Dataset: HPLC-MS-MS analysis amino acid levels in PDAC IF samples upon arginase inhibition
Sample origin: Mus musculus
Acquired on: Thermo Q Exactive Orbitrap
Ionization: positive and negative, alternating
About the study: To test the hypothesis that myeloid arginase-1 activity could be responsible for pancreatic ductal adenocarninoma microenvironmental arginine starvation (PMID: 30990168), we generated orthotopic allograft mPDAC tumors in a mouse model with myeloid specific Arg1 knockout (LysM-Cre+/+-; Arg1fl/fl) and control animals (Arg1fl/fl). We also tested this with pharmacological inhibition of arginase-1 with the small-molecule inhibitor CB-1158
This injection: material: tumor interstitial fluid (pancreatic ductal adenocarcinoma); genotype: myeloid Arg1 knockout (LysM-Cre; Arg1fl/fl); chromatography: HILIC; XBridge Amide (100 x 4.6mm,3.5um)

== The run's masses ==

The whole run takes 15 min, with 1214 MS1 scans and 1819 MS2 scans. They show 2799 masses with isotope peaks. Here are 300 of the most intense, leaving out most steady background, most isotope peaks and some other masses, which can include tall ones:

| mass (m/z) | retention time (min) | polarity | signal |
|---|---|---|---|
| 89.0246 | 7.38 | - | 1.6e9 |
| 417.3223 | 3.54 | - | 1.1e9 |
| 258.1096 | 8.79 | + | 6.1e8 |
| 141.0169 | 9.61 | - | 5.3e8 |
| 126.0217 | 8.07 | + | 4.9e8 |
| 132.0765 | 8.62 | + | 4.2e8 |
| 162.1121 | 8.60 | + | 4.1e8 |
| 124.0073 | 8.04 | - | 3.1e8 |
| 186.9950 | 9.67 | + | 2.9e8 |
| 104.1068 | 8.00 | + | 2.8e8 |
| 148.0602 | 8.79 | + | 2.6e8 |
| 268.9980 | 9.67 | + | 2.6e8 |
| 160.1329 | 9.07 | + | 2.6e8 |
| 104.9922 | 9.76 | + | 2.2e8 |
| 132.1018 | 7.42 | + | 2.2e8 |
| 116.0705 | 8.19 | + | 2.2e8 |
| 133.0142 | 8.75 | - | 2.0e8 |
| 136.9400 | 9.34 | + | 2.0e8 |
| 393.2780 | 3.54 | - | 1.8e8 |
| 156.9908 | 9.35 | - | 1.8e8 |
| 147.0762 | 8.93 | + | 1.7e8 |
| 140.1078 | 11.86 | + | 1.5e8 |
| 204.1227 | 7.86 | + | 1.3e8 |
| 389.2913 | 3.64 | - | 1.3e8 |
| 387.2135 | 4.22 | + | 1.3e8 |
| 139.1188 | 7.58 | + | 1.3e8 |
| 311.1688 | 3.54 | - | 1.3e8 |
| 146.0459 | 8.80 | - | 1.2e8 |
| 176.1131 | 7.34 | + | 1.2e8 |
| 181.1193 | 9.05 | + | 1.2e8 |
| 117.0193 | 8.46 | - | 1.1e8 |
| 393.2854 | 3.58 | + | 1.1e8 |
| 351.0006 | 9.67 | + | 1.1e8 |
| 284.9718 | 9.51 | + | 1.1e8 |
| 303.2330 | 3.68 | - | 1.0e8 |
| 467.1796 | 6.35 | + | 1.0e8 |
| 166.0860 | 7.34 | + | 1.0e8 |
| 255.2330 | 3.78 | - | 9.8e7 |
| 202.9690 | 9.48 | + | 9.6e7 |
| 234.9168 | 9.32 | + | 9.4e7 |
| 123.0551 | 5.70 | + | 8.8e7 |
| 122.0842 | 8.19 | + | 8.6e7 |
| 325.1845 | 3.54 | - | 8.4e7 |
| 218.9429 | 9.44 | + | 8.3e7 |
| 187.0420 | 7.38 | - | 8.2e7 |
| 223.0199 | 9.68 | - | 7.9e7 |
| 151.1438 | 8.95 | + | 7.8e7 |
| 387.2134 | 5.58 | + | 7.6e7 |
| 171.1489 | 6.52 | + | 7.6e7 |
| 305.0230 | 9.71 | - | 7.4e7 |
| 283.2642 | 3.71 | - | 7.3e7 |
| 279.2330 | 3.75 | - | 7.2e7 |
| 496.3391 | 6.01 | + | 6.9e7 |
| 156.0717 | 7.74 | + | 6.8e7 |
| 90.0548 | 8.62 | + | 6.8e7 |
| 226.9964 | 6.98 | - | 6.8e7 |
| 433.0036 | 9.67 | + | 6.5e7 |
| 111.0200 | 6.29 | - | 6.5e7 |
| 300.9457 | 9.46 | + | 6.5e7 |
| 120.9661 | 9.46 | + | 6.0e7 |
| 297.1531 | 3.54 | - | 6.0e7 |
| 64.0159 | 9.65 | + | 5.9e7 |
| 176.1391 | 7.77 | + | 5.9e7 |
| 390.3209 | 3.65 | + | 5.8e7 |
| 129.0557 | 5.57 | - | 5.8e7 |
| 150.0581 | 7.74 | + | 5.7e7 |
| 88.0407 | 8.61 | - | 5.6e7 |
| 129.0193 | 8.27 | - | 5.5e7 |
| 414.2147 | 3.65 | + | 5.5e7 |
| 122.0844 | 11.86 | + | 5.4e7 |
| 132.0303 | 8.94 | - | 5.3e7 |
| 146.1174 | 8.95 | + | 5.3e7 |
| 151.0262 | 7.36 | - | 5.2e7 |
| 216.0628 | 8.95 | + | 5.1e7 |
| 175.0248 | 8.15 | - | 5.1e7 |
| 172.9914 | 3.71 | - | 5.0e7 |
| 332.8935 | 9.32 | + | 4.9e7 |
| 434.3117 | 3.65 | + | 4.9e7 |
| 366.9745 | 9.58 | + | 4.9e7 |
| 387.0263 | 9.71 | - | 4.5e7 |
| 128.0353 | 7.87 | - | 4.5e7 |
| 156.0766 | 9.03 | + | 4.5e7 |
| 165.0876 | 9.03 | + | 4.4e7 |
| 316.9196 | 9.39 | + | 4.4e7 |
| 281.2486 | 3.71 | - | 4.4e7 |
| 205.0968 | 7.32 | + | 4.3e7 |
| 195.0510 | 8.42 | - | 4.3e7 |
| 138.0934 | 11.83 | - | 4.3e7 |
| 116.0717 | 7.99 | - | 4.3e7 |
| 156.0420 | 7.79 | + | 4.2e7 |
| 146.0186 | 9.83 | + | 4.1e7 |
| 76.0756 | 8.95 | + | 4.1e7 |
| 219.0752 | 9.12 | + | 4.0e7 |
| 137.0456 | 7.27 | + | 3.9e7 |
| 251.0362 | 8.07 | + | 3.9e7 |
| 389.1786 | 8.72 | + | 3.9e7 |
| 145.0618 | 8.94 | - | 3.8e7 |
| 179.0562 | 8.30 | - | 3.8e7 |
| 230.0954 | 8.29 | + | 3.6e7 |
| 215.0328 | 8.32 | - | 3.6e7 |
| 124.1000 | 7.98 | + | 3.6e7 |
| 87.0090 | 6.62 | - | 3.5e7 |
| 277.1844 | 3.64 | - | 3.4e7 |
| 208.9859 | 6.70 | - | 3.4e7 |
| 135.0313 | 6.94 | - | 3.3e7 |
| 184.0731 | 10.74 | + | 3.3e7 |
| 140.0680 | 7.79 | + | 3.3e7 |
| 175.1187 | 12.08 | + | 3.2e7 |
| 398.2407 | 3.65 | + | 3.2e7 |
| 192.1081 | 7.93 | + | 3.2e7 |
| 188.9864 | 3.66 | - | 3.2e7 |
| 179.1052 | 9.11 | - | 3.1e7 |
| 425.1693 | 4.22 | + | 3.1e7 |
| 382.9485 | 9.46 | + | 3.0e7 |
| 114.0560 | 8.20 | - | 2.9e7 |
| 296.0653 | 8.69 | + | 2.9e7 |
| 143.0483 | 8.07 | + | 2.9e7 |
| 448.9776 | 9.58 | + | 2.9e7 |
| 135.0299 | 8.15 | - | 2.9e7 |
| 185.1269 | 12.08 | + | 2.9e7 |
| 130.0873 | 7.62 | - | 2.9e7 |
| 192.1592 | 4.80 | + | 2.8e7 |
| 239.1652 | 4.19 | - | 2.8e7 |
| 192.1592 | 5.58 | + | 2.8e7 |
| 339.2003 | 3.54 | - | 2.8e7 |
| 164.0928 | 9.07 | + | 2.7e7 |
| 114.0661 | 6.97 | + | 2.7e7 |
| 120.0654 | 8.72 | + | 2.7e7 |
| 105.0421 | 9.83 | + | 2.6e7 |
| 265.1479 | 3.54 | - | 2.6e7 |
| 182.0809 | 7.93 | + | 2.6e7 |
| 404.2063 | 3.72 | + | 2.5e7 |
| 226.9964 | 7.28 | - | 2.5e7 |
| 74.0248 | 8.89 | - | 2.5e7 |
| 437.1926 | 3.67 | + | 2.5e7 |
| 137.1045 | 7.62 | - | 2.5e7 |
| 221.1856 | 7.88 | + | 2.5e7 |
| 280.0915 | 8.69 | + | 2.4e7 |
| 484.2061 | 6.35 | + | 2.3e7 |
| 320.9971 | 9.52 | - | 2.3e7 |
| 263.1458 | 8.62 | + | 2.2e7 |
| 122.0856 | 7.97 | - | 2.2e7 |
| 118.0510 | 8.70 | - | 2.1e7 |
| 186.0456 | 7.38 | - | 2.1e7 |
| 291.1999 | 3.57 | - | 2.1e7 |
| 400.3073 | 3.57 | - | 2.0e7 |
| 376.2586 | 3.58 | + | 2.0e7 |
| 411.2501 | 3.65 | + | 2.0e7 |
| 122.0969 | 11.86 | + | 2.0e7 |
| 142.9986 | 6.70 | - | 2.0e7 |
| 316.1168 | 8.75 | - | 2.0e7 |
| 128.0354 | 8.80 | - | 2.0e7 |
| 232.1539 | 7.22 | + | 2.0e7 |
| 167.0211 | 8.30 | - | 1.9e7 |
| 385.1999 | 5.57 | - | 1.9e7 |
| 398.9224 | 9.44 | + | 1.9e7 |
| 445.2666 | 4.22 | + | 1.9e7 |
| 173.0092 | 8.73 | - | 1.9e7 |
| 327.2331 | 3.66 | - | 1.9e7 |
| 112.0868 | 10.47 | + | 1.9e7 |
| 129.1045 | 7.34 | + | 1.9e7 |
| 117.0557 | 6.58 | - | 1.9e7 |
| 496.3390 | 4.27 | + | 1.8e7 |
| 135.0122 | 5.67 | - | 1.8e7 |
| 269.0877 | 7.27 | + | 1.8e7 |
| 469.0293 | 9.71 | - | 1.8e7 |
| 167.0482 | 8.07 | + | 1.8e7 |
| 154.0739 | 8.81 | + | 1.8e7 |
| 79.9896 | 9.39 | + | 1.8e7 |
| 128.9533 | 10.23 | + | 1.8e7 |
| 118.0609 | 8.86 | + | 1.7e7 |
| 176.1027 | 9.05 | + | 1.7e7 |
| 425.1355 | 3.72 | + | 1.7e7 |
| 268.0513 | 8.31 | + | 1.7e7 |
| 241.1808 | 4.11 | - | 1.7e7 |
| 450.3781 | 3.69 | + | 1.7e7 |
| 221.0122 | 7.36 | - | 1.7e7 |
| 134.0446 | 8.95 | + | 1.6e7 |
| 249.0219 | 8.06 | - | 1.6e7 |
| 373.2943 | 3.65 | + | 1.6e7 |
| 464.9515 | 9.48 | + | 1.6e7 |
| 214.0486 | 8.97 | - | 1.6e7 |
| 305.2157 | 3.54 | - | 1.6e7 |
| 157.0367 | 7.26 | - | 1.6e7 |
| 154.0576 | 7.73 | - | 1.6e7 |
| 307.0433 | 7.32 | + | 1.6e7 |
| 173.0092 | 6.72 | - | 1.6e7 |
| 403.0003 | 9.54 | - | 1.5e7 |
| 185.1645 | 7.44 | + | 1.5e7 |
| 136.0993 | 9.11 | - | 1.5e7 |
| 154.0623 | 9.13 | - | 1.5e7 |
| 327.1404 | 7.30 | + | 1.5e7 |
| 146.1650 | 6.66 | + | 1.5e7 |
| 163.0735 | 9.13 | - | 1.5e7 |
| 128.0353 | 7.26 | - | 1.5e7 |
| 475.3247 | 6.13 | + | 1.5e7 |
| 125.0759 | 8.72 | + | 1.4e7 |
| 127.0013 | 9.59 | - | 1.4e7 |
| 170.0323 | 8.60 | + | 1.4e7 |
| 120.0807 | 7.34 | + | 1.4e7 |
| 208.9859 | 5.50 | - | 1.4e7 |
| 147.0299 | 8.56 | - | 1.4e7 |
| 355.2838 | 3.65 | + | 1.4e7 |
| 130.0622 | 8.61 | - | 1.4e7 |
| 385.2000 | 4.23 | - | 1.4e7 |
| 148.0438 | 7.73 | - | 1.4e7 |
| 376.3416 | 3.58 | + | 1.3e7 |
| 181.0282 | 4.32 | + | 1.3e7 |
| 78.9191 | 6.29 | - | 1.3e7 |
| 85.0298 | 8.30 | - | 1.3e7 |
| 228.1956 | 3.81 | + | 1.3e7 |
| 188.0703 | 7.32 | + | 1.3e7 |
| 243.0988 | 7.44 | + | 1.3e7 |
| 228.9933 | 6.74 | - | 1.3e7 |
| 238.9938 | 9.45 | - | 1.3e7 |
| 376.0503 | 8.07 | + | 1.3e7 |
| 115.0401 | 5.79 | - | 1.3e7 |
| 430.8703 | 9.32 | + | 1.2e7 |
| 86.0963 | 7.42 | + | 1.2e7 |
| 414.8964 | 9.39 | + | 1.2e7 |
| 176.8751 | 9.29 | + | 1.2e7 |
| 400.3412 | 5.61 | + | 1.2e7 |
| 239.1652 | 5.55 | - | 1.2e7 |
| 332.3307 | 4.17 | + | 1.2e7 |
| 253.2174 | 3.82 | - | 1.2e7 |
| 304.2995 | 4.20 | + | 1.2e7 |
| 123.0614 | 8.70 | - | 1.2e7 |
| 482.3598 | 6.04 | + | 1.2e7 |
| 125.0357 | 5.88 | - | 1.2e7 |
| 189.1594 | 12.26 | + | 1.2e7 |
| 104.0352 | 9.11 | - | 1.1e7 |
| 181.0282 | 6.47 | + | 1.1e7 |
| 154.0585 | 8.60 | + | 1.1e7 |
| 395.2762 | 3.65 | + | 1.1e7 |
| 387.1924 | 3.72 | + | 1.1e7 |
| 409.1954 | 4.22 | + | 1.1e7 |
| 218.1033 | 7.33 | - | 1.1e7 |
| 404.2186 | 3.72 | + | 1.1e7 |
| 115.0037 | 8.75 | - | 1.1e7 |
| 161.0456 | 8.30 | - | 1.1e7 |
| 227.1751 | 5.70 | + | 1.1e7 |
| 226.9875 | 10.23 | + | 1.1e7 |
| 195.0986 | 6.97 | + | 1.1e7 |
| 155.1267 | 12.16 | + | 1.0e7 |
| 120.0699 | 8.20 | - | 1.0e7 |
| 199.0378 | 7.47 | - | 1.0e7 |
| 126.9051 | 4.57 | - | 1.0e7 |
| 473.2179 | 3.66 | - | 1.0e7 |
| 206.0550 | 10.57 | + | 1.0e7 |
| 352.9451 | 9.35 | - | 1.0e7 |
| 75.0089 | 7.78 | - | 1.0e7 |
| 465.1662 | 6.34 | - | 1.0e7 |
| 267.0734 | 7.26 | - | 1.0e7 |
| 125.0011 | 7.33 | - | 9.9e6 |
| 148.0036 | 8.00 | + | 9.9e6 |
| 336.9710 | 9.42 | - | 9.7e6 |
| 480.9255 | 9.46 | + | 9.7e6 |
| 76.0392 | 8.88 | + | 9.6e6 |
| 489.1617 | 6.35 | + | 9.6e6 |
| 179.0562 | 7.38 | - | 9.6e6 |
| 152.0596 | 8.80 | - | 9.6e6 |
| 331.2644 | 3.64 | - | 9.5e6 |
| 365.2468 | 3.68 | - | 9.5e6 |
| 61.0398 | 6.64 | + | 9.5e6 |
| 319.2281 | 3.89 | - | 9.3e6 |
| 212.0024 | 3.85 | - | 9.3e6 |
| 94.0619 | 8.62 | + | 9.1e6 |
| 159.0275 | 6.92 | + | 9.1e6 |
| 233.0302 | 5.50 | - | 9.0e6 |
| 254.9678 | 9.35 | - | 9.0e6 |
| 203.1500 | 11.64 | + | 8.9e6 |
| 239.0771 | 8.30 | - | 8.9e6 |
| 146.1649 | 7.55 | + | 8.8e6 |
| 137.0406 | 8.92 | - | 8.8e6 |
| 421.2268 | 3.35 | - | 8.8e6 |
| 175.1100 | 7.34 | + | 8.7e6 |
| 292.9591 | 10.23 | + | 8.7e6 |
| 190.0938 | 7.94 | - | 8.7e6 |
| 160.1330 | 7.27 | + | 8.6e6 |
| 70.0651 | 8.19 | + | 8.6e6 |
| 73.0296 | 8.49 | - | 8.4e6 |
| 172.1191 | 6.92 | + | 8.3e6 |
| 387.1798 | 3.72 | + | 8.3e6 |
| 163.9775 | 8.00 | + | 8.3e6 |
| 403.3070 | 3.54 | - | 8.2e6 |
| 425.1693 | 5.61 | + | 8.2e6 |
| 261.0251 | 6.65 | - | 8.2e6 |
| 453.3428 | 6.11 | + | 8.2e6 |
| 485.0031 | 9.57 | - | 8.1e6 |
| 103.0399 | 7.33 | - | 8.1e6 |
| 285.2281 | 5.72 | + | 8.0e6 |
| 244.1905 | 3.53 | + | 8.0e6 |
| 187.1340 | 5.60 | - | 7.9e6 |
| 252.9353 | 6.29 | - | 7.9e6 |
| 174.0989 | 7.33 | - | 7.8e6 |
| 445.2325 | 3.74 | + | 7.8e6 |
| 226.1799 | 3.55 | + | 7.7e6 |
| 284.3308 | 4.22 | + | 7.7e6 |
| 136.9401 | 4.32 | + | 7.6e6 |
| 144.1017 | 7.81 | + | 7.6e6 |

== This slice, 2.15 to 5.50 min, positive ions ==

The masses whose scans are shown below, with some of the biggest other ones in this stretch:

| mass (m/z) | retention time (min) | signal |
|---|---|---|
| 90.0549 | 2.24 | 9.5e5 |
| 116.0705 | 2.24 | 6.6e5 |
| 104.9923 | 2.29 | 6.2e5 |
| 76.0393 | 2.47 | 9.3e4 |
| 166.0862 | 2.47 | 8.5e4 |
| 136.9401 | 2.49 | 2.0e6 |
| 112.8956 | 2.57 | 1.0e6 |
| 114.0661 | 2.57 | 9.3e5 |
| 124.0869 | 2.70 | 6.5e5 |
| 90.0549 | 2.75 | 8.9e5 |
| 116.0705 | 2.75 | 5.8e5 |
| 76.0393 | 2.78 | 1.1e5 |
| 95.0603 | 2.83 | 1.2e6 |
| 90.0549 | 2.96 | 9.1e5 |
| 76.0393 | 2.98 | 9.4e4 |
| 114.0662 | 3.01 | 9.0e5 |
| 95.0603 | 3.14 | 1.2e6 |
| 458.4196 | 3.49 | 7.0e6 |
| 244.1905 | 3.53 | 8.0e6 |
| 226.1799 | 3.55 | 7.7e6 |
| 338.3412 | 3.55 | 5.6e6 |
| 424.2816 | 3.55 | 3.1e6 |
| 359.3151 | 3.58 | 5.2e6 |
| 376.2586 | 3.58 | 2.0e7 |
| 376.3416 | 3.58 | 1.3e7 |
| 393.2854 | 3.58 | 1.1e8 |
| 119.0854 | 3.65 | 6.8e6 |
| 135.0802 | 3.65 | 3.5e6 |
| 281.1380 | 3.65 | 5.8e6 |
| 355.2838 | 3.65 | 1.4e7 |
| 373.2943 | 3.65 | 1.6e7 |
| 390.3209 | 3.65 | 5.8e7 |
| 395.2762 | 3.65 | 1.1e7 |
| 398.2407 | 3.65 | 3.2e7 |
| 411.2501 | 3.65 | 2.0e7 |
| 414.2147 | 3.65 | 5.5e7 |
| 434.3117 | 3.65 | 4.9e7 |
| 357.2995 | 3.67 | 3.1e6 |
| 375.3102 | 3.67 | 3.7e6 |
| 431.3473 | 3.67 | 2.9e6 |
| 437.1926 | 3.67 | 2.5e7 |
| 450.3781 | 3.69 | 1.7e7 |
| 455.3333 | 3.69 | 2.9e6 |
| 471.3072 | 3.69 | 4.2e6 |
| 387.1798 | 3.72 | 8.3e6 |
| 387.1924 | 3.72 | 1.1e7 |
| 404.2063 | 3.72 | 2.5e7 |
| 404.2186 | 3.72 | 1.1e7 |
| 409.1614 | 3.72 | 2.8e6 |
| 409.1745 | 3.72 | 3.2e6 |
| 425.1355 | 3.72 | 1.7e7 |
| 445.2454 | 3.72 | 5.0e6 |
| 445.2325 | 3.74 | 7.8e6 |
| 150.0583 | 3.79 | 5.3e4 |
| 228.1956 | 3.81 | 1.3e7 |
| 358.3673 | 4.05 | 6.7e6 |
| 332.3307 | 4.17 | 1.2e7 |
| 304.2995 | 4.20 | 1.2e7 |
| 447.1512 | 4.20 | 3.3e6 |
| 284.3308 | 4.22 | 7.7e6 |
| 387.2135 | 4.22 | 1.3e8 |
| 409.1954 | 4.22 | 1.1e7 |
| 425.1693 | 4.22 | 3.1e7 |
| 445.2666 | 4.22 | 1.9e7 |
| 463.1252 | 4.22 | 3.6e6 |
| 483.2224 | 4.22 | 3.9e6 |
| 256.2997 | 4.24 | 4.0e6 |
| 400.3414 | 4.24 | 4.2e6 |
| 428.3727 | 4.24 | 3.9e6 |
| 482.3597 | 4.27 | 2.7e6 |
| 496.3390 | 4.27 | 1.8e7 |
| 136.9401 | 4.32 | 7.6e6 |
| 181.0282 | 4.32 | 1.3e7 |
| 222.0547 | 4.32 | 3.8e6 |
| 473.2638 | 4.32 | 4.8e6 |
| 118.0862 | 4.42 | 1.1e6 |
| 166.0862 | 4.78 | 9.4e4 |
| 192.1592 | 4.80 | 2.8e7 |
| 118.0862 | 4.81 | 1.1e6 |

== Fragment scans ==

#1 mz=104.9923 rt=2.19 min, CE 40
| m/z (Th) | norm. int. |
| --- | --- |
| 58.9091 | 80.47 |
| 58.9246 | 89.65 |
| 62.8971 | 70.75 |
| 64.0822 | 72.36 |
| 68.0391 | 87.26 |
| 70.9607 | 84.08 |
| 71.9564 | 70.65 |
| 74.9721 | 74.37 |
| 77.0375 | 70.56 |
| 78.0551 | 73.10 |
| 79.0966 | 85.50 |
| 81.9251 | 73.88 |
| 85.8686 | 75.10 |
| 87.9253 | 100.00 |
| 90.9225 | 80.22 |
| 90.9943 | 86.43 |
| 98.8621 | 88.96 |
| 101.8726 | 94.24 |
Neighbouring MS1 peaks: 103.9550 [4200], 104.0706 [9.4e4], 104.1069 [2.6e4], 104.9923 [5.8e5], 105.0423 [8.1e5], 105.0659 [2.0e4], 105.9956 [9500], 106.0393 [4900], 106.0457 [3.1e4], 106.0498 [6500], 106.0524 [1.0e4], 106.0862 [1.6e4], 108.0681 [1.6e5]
Reads as inorganic or metal-containing ion. Estimated probability 0.65. The spectrum may be mixed.

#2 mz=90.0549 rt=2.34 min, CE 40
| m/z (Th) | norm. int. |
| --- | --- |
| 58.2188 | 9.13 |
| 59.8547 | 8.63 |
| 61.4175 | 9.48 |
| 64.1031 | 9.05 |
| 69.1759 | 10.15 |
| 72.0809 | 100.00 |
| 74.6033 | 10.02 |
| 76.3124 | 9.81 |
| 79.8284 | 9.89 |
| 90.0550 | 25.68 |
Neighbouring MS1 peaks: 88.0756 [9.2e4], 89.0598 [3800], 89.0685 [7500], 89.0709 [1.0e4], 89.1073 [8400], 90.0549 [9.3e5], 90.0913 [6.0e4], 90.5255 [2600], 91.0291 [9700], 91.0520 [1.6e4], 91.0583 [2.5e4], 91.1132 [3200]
Composition C3H8NO2+; not identified further. This scan alone may not settle the call. Some main peaks are unassigned, so the spectrum may be mixed.

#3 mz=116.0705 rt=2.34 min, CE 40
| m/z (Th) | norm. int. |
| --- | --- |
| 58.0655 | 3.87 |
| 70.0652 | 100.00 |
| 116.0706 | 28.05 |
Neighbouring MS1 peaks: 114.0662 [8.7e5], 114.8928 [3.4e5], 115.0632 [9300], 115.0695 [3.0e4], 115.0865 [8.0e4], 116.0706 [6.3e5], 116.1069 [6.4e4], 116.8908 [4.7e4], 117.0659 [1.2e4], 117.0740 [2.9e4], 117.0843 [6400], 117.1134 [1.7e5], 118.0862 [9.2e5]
Tentatively Proline, O=C(O)C1CCCN1 (C5H9NO2, [M+H]+). Estimated probability 0.59.
Peaks: 116.0706 C5H10NO2+ (precursor); 70.0652 C4H8N+ (loss of CH2O2)
Structure candidates for C5H9NO2 [M+H]+, most likely first: 0.59 Proline, O=C(O)C1CCCN1; 0.41 other

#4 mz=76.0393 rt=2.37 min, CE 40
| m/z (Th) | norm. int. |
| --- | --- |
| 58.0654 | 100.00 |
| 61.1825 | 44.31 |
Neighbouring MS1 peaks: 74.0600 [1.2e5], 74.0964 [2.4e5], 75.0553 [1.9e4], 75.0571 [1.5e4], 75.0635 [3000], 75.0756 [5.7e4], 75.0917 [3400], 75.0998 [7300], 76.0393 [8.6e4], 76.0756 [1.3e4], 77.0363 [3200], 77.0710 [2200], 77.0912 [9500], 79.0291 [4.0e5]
Best ion formula, uncertain: C2H6NO2+. This scan alone may not settle the call. Some main peaks are unassigned, so the spectrum may be mixed.

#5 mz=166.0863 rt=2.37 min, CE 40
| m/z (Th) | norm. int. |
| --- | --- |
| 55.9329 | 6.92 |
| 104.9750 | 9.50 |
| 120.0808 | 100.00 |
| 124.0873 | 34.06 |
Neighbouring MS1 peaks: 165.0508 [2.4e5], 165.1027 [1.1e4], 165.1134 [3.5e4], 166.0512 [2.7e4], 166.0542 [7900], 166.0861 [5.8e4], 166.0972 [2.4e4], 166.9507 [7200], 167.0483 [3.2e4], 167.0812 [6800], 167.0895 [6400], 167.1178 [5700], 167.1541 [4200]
Ion C9H12NO2+, likely [M+H]+ of C9H11NO2; structure open. Estimated probability 0.89. The spectrum may be mixed.
Peaks: 120.0808 C8H10N+ (loss of CH2O2)
Structure candidates for C9H11NO2 [M+H]+, most likely first: 0.27 Phenylalanine, NC(Cc1ccccc1)C(=O)O; 0.73 other

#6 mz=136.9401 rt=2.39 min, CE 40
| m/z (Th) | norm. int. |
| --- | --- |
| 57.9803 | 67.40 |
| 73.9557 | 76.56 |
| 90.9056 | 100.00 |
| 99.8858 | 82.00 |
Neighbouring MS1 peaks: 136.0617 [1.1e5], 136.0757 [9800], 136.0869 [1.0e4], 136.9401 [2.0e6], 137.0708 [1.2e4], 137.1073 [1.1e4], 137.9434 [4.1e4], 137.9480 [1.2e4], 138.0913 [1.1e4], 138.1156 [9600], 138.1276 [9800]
Reads as inorganic or metal-containing ion. Estimated probability 0.65.

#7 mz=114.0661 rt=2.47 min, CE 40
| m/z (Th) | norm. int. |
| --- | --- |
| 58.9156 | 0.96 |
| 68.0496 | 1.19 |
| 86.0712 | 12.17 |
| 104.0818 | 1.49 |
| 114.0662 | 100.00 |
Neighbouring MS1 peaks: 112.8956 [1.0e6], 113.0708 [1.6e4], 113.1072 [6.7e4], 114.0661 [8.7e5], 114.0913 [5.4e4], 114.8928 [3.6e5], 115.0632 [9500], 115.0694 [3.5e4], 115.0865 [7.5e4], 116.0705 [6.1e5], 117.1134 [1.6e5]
Ion C4H8N3O+, likely [M+H]+ of C4H7N3O; structure open. Estimated probability 0.89.
Peaks: 114.0662 C4H8N3O+ (precursor); 86.0712 C3H8N3+ (loss of CO)

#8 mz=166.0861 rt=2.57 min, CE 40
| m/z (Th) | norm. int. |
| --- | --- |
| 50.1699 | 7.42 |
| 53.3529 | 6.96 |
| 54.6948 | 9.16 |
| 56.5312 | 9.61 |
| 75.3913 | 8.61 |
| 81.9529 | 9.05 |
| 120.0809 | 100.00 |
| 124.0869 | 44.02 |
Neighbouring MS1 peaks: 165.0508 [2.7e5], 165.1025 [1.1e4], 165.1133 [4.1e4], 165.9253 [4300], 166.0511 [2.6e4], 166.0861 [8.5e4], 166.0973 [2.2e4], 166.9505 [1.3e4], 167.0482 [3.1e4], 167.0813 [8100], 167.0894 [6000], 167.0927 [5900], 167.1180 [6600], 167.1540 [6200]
Ion C9H12NO2+, likely [M+H]+ of C9H11NO2; structure open. Estimated probability 0.80.
Peaks: 120.0809 C8H10N+ (loss of CH2O2)
Structure candidates for C9H11NO2 [M+H]+, most likely first: 0.11 Phenylalanine, NC(Cc1ccccc1)C(=O)O; 0.89 other

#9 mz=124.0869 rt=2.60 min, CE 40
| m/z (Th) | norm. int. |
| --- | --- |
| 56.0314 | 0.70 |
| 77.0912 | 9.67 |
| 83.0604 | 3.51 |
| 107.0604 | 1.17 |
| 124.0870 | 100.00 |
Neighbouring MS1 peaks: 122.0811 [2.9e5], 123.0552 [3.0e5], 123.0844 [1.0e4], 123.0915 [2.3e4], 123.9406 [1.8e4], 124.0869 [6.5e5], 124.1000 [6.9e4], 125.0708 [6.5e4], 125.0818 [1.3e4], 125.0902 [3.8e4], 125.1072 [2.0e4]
Composition C6H10N3+; not identified further.

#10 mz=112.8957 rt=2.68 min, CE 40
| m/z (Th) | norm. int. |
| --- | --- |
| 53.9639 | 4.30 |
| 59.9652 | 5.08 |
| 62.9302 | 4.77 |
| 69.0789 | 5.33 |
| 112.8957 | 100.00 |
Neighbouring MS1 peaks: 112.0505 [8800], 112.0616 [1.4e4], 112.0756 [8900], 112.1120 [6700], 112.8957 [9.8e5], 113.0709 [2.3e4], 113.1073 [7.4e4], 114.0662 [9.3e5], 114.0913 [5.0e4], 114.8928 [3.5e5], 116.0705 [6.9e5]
Reads as inorganic or metal-containing ion. Estimated probability 0.65.

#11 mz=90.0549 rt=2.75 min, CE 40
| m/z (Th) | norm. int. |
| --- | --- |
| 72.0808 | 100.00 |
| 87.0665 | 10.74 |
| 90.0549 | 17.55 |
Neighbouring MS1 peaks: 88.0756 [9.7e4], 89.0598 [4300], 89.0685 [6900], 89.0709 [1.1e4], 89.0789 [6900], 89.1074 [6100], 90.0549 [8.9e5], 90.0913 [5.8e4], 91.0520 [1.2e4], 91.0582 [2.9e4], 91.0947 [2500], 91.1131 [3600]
Composition C3H8NO2+; not identified further. This scan alone may not settle the call. Some main peaks are unassigned, so the spectrum may be mixed.

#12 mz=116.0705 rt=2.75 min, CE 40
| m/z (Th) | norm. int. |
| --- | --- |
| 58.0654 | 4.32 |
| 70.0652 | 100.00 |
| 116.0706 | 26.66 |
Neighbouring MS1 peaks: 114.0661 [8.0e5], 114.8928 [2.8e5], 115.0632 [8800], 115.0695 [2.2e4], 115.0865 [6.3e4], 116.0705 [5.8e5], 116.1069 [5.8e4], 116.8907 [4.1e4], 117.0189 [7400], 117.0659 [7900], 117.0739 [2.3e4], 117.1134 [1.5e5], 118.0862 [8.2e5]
Tentatively Proline, O=C(O)C1CCCN1 (C5H9NO2, [M+H]+). Estimated probability 0.59. Likely class: Carboxylic acids and derivatives.
Peaks: 116.0706 C5H10NO2+ (precursor); 70.0652 C4H8N+ (loss of CH2O2); 58.0654 C3H8N+ (loss of C2H2O2)
Structure candidates for C5H9NO2 [M+H]+, most likely first: 0.59 Proline, O=C(O)C1CCCN1; 0.41 other

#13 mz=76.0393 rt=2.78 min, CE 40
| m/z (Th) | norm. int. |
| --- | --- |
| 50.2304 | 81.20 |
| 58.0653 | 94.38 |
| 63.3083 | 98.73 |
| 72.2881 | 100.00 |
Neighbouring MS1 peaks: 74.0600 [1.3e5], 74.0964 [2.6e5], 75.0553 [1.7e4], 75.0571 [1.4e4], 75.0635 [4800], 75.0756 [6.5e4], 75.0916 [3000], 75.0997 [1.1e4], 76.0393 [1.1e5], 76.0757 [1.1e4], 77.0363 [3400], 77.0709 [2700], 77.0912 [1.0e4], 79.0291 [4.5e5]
Composition C2H6NO2+; not identified further. This scan alone may not settle the call. Some main peaks are unassigned, so the spectrum may be mixed.

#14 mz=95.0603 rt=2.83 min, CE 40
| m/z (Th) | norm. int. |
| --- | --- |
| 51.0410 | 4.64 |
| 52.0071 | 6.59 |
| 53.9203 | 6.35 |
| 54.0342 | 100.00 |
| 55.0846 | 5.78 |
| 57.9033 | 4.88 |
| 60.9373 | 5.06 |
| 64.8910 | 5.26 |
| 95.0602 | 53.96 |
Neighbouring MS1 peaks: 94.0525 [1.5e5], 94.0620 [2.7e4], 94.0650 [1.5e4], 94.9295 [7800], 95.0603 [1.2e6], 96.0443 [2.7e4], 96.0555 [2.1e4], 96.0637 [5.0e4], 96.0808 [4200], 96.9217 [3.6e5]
Best ion formula, uncertain: C5H7N2+. Estimated probability 0.71.
Peaks: 95.0602 C5H7N2+ (precursor); 54.0342 C3H4N+ (loss of C2H3N)

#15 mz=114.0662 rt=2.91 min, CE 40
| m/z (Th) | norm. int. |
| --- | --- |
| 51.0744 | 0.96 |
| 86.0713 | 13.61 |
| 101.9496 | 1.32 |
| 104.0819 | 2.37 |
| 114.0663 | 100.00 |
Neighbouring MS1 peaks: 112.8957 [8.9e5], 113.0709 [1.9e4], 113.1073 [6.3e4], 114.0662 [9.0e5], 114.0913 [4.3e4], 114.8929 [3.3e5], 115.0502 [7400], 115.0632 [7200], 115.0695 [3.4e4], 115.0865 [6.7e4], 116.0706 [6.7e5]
Ion C4H8N3O+, likely [M+H]+ of C4H7N3O; structure open. Estimated probability 0.88.
Peaks: 114.0663 C4H8N3O+ (precursor); 86.0713 C3H8N3+ (loss of CO)
Structure candidates for C4H7N3O [M+H]+, most likely first: 0.12 Creatinine, Cn1cc(O)nc1N; 0.88 other

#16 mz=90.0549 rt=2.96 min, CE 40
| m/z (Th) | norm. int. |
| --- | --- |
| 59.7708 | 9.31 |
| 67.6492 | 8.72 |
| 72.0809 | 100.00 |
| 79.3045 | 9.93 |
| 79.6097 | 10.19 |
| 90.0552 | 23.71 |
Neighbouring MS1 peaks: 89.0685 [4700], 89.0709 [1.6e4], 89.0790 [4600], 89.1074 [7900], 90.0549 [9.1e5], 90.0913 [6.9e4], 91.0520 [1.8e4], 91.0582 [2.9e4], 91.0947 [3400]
Composition C3H8NO2+; not identified further. This scan alone may not settle the call. Some main peaks are unassigned, so the spectrum may be mixed.

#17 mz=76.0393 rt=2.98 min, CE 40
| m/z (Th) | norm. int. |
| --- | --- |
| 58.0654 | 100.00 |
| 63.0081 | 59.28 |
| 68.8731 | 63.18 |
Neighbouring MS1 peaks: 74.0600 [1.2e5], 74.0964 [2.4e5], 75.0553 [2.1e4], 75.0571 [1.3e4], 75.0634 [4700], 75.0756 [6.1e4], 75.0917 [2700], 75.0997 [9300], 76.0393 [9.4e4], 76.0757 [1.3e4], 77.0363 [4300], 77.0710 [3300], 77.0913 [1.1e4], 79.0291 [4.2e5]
Composition C2H6NO2+; not identified further. This scan alone may not settle the call. Some main peaks are unassigned, so the spectrum may be mixed.

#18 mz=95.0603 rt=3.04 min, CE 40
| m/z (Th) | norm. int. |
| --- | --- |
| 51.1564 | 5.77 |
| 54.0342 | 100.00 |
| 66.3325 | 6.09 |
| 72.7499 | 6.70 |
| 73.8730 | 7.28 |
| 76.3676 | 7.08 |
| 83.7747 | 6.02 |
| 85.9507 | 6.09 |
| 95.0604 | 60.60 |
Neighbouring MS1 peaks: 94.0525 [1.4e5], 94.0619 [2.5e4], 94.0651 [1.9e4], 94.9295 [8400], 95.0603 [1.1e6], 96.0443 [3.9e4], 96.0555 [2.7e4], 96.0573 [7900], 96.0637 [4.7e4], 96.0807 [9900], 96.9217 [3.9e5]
Composition C5H7N2+; not identified further. This scan alone may not settle the call. Estimated probability 0.98.
Peaks: 95.0604 C5H7N2+ (precursor); 54.0342 C3H4N+ (loss of C2H3N)

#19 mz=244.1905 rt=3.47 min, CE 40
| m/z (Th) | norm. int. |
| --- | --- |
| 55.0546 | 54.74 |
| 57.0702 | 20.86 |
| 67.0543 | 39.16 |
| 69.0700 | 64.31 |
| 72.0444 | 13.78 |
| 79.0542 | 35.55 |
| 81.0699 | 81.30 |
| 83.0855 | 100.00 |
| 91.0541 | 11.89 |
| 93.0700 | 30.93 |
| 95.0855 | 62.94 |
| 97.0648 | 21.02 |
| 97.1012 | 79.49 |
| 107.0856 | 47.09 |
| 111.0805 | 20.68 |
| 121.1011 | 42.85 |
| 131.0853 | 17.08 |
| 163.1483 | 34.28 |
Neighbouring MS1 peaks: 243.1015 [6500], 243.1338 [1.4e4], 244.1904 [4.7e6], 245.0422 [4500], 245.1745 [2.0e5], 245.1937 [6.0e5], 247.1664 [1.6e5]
Composition C13H26NO3+; not identified further. Estimated probability 1.00.
Peaks: 163.1483 C12H19+; 131.0853 C10H11+; 121.1011 C9H13+; 111.0805 C7H11O+; 107.0856 C8H11+; 97.1012 C7H13+; 97.0648 C6H9O+; 95.0855 C7H11+; 93.0700 C7H9+; 91.0541 C7H7+; 83.0855 C6H11+; 81.0699 C6H9+; 79.0542 C6H7+; 72.0444 C3H6NO+; 69.0700 C5H9+; 67.0543 C5H7+; 57.0702 C4H9+; 55.0546 C4H7+

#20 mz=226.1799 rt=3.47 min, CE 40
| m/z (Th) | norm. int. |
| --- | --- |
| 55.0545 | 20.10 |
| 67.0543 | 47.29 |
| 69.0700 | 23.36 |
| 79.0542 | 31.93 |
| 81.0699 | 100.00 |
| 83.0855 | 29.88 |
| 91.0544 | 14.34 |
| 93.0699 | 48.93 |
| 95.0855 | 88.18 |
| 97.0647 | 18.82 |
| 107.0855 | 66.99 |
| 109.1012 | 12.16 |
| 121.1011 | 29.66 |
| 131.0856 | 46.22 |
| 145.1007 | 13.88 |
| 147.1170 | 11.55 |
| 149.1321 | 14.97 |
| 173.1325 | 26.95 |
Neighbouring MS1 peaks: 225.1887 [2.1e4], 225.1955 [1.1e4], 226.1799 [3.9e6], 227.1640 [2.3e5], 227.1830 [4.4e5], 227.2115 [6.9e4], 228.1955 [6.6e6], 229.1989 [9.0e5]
Composition C13H24NO2+; not identified further. Estimated probability 1.00.
Peaks: 173.1325 C13H17+ (loss of 2 H2O + NH3); 149.1321 C11H17+ (loss of C2H7NO2); 147.1170 C11H15+; 145.1007 C11H13+; 131.0856 C10H11+; 121.1011 C9H13+; 109.1012 C8H13+; 107.0855 C8H11+; 97.0647 C6H9O+; 95.0855 C7H11+; 93.0699 C7H9+; 91.0544 C7H7+; 83.0855 C6H11+; 81.0699 C6H9+; 79.0542 C6H7+; 69.0700 C5H9+; 67.0543 C5H7+; 55.0545 C4H7+

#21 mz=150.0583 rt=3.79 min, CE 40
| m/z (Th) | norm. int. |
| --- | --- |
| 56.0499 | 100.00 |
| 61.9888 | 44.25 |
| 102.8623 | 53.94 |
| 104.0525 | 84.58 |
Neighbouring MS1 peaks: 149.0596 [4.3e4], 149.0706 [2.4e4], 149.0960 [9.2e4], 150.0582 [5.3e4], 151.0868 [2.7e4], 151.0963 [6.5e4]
Ion C5H12NO2S+, likely [M+H]+ of C5H11NO2S; structure open. Estimated probability 0.90.
Peaks: 104.0525 C4H10NS+ (loss of CH2O2); 56.0499 C3H6N+ (loss of C2H6O2S)
Structure candidates for C5H11NO2S [M+H]+, most likely first: 0.41 Methionine, CSCCC(N)C(=O)O; 0.59 other

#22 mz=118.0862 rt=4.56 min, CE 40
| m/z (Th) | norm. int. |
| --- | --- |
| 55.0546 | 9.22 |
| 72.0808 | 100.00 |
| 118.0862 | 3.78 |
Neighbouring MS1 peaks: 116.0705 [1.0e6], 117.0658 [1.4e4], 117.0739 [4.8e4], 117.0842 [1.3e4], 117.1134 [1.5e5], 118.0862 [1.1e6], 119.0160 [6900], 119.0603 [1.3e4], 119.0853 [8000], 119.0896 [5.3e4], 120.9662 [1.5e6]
Composition C5H12NO2+; not identified further. Estimated probability 1.00.
Peaks: 118.0862 C5H12NO2+ (precursor); 72.0808 C4H10N+ (loss of CH2O2); 55.0546 C4H7+ (loss of CH5NO2)

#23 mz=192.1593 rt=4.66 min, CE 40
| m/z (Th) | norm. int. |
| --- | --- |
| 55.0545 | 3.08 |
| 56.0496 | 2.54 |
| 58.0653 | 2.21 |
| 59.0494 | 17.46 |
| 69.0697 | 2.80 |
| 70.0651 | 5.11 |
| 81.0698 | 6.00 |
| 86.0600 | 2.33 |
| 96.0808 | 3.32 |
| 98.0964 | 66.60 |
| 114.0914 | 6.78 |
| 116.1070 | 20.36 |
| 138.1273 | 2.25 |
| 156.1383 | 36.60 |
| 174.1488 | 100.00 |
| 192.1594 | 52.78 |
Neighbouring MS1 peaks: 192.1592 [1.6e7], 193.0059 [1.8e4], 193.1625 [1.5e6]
Level 2: Triisopropanolamine | C9H21NO3 | [M+H]+ | CC(O)CN(CC(C)O)CC(C)O.
Peaks: 192.1594 C9H22NO3+ (precursor); 174.1488 C9H20NO2+ (loss of H2O); 156.1383 C9H18NO+ (loss of 2 H2O); 138.1273 C9H16N+ (loss of 3 H2O); 116.1070 C6H14NO+ (loss of C3H8O2); 114.0914 C6H12NO+; 98.0964 C6H12N+; 96.0808 C6H10N+; 81.0698 C6H9+; 59.0494 C3H7O+

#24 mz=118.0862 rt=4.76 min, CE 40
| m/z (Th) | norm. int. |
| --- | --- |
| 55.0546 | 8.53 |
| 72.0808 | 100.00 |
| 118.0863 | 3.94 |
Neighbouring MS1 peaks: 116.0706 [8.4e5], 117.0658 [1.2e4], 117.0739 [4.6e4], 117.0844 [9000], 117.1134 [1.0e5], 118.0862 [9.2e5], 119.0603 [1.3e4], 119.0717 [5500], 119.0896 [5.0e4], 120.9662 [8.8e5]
Composition C5H12NO2+; not identified further. Estimated probability 1.00.
Peaks: 118.0863 C5H12NO2+ (precursor); 72.0808 C4H10N+ (loss of CH2O2); 55.0546 C4H7+ (loss of CH5NO2)

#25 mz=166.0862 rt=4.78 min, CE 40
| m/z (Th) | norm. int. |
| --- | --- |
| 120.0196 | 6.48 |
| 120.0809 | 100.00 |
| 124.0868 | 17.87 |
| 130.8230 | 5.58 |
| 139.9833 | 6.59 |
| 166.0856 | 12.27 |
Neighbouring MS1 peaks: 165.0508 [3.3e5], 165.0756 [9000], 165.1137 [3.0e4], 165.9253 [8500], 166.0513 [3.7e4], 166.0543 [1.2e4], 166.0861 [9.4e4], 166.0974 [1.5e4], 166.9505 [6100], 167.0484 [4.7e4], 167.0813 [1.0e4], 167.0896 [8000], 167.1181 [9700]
Ion C9H12NO2+, likely [M+H]+ of C9H11NO2; structure open. Estimated probability 0.95.
Peaks: 166.0856 C9H12NO2+ (precursor); 120.0809 C8H10N+ (loss of CH2O2)
Structure candidates for C9H11NO2 [M+H]+, most likely first: 0.27 Phenylalanine, NC(Cc1ccccc1)C(=O)O; 0.73 other

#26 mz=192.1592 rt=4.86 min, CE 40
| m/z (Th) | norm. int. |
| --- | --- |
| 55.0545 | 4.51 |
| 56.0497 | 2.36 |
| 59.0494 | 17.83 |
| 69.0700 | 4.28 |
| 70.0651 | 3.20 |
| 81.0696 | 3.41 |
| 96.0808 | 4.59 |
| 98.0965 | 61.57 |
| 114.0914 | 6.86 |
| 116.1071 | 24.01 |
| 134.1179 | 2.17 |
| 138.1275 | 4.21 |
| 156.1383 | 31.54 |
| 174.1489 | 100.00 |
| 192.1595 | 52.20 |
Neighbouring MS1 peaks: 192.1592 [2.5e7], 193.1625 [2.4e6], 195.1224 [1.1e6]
[M+H]+ of Triisopropanolamine (C9H21NO3); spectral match. CC(O)CN(CC(C)O)CC(C)O.
Peaks: 192.1595 C9H22NO3+ (precursor); 174.1489 C9H20NO2+ (loss of H2O); 156.1383 C9H18NO+ (loss of 2 H2O); 138.1275 C9H16N+ (loss of 3 H2O); 116.1071 C6H14NO+ (loss of C3H8O2); 114.0914 C6H12NO+; 98.0965 C6H12N+; 96.0808 C6H10N+; 81.0696 C6H9+; 59.0494 C3H7O+

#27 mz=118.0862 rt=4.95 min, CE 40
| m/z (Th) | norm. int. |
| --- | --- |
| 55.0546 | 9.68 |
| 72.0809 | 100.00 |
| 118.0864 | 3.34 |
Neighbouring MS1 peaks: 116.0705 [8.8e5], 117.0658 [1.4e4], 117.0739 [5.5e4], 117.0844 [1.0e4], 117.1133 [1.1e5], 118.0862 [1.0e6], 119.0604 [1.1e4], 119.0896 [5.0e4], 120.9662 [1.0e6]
Composition C5H12NO2+; not identified further. Estimated probability 1.00. Likely class: Carboxylic acids and derivatives.
Peaks: 118.0864 C5H12NO2+ (precursor); 72.0809 C4H10N+ (loss of CH2O2); 55.0546 C4H7+ (loss of CH5NO2)

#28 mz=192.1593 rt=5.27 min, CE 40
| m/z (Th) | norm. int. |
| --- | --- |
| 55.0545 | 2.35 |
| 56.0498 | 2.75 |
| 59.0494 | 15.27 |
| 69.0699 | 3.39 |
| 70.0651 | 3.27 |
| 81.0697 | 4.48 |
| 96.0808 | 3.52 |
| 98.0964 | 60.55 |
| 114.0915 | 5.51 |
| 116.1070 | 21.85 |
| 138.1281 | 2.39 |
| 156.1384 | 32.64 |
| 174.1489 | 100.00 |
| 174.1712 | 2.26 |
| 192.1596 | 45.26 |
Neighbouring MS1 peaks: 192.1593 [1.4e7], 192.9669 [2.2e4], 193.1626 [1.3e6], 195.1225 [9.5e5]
[M+H]+, C9H21NO3, CC(O)CN(CC(C)O)CC(C)O, Triisopropanolamine [level 2].
Peaks: 192.1596 C9H22NO3+ (precursor); 174.1489 C9H20NO2+ (loss of H2O); 156.1384 C9H18NO+ (loss of 2 H2O); 138.1281 C9H16N+ (loss of 3 H2O); 116.1070 C6H14NO+ (loss of C3H8O2); 114.0915 C6H12NO+; 98.0964 C6H12N+; 96.0808 C6H10N+; 81.0697 C6H9+; 59.0494 C3H7O+

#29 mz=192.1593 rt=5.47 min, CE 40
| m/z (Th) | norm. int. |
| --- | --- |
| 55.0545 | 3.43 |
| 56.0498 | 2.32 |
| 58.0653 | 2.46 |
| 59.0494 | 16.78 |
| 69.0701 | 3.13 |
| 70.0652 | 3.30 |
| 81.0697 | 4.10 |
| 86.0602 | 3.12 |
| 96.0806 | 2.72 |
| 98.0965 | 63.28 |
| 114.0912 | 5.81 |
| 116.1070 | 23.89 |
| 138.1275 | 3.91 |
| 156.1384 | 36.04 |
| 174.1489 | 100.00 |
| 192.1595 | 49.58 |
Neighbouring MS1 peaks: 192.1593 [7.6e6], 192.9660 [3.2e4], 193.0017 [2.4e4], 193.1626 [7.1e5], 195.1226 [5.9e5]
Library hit: Triisopropanolamine; C9H21NO3; [M+H]+; CC(O)CN(CC(C)O)CC(C)O. No standard was run, so an isomer is possible.
Peaks: 192.1595 C9H22NO3+ (precursor); 174.1489 C9H20NO2+ (loss of H2O); 156.1384 C9H18NO+ (loss of 2 H2O); 138.1275 C9H16N+ (loss of 3 H2O); 116.1070 C6H14NO+ (loss of C3H8O2); 114.0912 C6H12NO+; 98.0965 C6H12N+; 96.0806 C6H10N+; 81.0697 C6H9+; 59.0494 C3H7O+

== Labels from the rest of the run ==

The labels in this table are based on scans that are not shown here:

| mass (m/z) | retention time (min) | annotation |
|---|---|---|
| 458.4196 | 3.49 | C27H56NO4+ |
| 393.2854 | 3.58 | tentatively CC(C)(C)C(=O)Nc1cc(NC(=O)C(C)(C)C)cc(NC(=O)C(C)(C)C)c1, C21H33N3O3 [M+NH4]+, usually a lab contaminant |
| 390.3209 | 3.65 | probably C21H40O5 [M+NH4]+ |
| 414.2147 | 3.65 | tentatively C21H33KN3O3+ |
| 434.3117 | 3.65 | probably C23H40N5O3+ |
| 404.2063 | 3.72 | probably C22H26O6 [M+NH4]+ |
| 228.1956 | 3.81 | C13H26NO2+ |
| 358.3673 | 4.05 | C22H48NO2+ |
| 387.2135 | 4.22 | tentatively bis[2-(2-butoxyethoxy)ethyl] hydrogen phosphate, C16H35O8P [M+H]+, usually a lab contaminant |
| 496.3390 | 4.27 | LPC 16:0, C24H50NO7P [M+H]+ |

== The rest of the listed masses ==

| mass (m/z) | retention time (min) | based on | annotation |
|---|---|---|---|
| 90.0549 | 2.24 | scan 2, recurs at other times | probably C3H8NO2+ (the spectrum may be mixed) (perhaps background, or a peak's tail) |
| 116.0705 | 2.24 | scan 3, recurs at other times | tentatively Proline, C5H9NO2 [M+H]+ (perhaps background, or a peak's tail) |
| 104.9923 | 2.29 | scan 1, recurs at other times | probably an inorganic or metal-containing ion (perhaps background, or a peak's tail) |
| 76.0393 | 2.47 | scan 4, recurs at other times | tentatively C2H6NO2+ (the spectrum may be mixed) (perhaps background, or a peak's tail) |
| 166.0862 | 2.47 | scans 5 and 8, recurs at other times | probably C9H11NO2 [M+H]+ (the spectrum may be mixed) (perhaps background, or a peak's tail) |
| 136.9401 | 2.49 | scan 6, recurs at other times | probably an inorganic or metal-containing ion (perhaps background, or a peak's tail) |
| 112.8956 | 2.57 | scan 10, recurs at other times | probably an inorganic or metal-containing ion (perhaps background, or a peak's tail) |
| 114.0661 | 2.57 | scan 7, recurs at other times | probably C4H7N3O [M+H]+ (perhaps background, or a peak's tail) |
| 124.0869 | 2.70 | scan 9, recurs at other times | probably C6H10N3+ (perhaps background, or a peak's tail) |
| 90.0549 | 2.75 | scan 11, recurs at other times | probably C3H8NO2+ (the spectrum may be mixed) (perhaps background, or a peak's tail) |
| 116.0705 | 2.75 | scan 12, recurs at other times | tentatively Proline, C5H9NO2 [M+H]+ (perhaps background, or a peak's tail) |
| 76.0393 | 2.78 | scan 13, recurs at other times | probably C2H6NO2+ (the spectrum may be mixed) (perhaps background, or a peak's tail) |
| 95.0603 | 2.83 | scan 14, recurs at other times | tentatively C5H7N2+ (perhaps background, or a peak's tail) |
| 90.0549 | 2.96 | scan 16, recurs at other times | probably C3H8NO2+ (the spectrum may be mixed) (perhaps background, or a peak's tail) |
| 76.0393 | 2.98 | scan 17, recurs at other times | probably C2H6NO2+ (the spectrum may be mixed) (perhaps background, or a peak's tail) |
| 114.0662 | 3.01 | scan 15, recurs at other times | probably C4H7N3O [M+H]+ (perhaps background, or a peak's tail) |
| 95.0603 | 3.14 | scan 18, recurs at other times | probably C5H7N2+ (perhaps background, or a peak's tail) |
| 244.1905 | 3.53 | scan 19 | C13H26NO3+ |
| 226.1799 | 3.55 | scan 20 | C13H24NO2+ |
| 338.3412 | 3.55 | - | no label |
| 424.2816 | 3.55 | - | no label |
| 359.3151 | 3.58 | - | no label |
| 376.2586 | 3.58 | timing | probably [M+H]+ of the molecule that gives 393.2854 (C21H33N3O3), usually a lab contaminant |
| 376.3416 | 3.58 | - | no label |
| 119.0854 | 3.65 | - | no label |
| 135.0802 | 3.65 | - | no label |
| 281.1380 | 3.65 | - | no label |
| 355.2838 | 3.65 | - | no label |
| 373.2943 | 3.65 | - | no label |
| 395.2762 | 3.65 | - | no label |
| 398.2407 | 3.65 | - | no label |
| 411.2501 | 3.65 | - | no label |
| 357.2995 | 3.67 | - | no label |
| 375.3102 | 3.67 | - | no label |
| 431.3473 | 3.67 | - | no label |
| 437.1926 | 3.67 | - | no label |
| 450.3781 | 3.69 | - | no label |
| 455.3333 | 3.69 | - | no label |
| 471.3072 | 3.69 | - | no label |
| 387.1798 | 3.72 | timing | probably [M+H]+ of the molecule that gives 404.2063 (C22H26O6) |
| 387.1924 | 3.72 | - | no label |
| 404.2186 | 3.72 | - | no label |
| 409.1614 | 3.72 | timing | probably [M+Na]+ of the molecule that gives 404.2063 (C22H26O6) |
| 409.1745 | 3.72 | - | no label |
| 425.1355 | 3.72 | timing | probably [M+K]+ of the molecule that gives 404.2063 (C22H26O6) |
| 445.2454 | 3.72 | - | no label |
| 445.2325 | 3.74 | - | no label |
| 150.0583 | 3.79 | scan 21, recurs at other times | probably C5H11NO2S [M+H]+ (perhaps background, or a peak's tail) |
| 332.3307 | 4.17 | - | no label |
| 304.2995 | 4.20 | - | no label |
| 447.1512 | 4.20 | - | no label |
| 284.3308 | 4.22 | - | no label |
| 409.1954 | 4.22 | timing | probably [M+Na]+ of the molecule that gives 387.2135 (C16H35O8P), usually a lab contaminant |
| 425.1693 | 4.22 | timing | probably [M+K]+ of the molecule that gives 387.2135 (C16H35O8P), usually a lab contaminant |
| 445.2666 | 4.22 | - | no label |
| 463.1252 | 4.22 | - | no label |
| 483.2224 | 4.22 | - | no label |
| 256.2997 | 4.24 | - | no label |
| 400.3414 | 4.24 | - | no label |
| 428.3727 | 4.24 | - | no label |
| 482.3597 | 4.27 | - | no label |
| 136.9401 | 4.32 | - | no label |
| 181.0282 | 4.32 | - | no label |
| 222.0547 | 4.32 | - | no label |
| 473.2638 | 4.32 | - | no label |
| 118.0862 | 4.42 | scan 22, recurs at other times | C5H12NO2+ (perhaps background, or a peak's tail) |
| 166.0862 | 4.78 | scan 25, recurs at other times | probably C9H11NO2 [M+H]+ (perhaps background, or a peak's tail) |
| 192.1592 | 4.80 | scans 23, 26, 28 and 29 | putatively Triisopropanolamine, C9H21NO3 [M+H]+, usually a lab contaminant |
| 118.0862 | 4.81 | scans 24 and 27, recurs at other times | C5H12NO2+ (perhaps background, or a peak's tail) |

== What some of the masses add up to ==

- At 3.58 min, 2 masses probably come from one molecule, tentatively CC(C)(C)C(=O)Nc1cc(NC(=O)C(C)(C)C)cc(NC(=O)C(C)(C)C)c1 (C21H33N3O3), usually a lab contaminant: 393.2854 [M+NH4]+ and 376.2586 [M+H]+.
- At 3.72 min, 4 masses probably come from one molecule, C22H26O6: 404.2063 [M+NH4]+, 387.1798 [M+H]+, 409.1614 [M+Na]+ and 425.1355 [M+K]+.
- At 4.22 min, 3 masses probably come from one molecule, tentatively bis[2-(2-butoxyethoxy)ethyl] hydrogen phosphate (C16H35O8P), usually a lab contaminant: 387.2135 [M+H]+, 409.1954 [M+Na]+ and 425.1693 [M+K]+.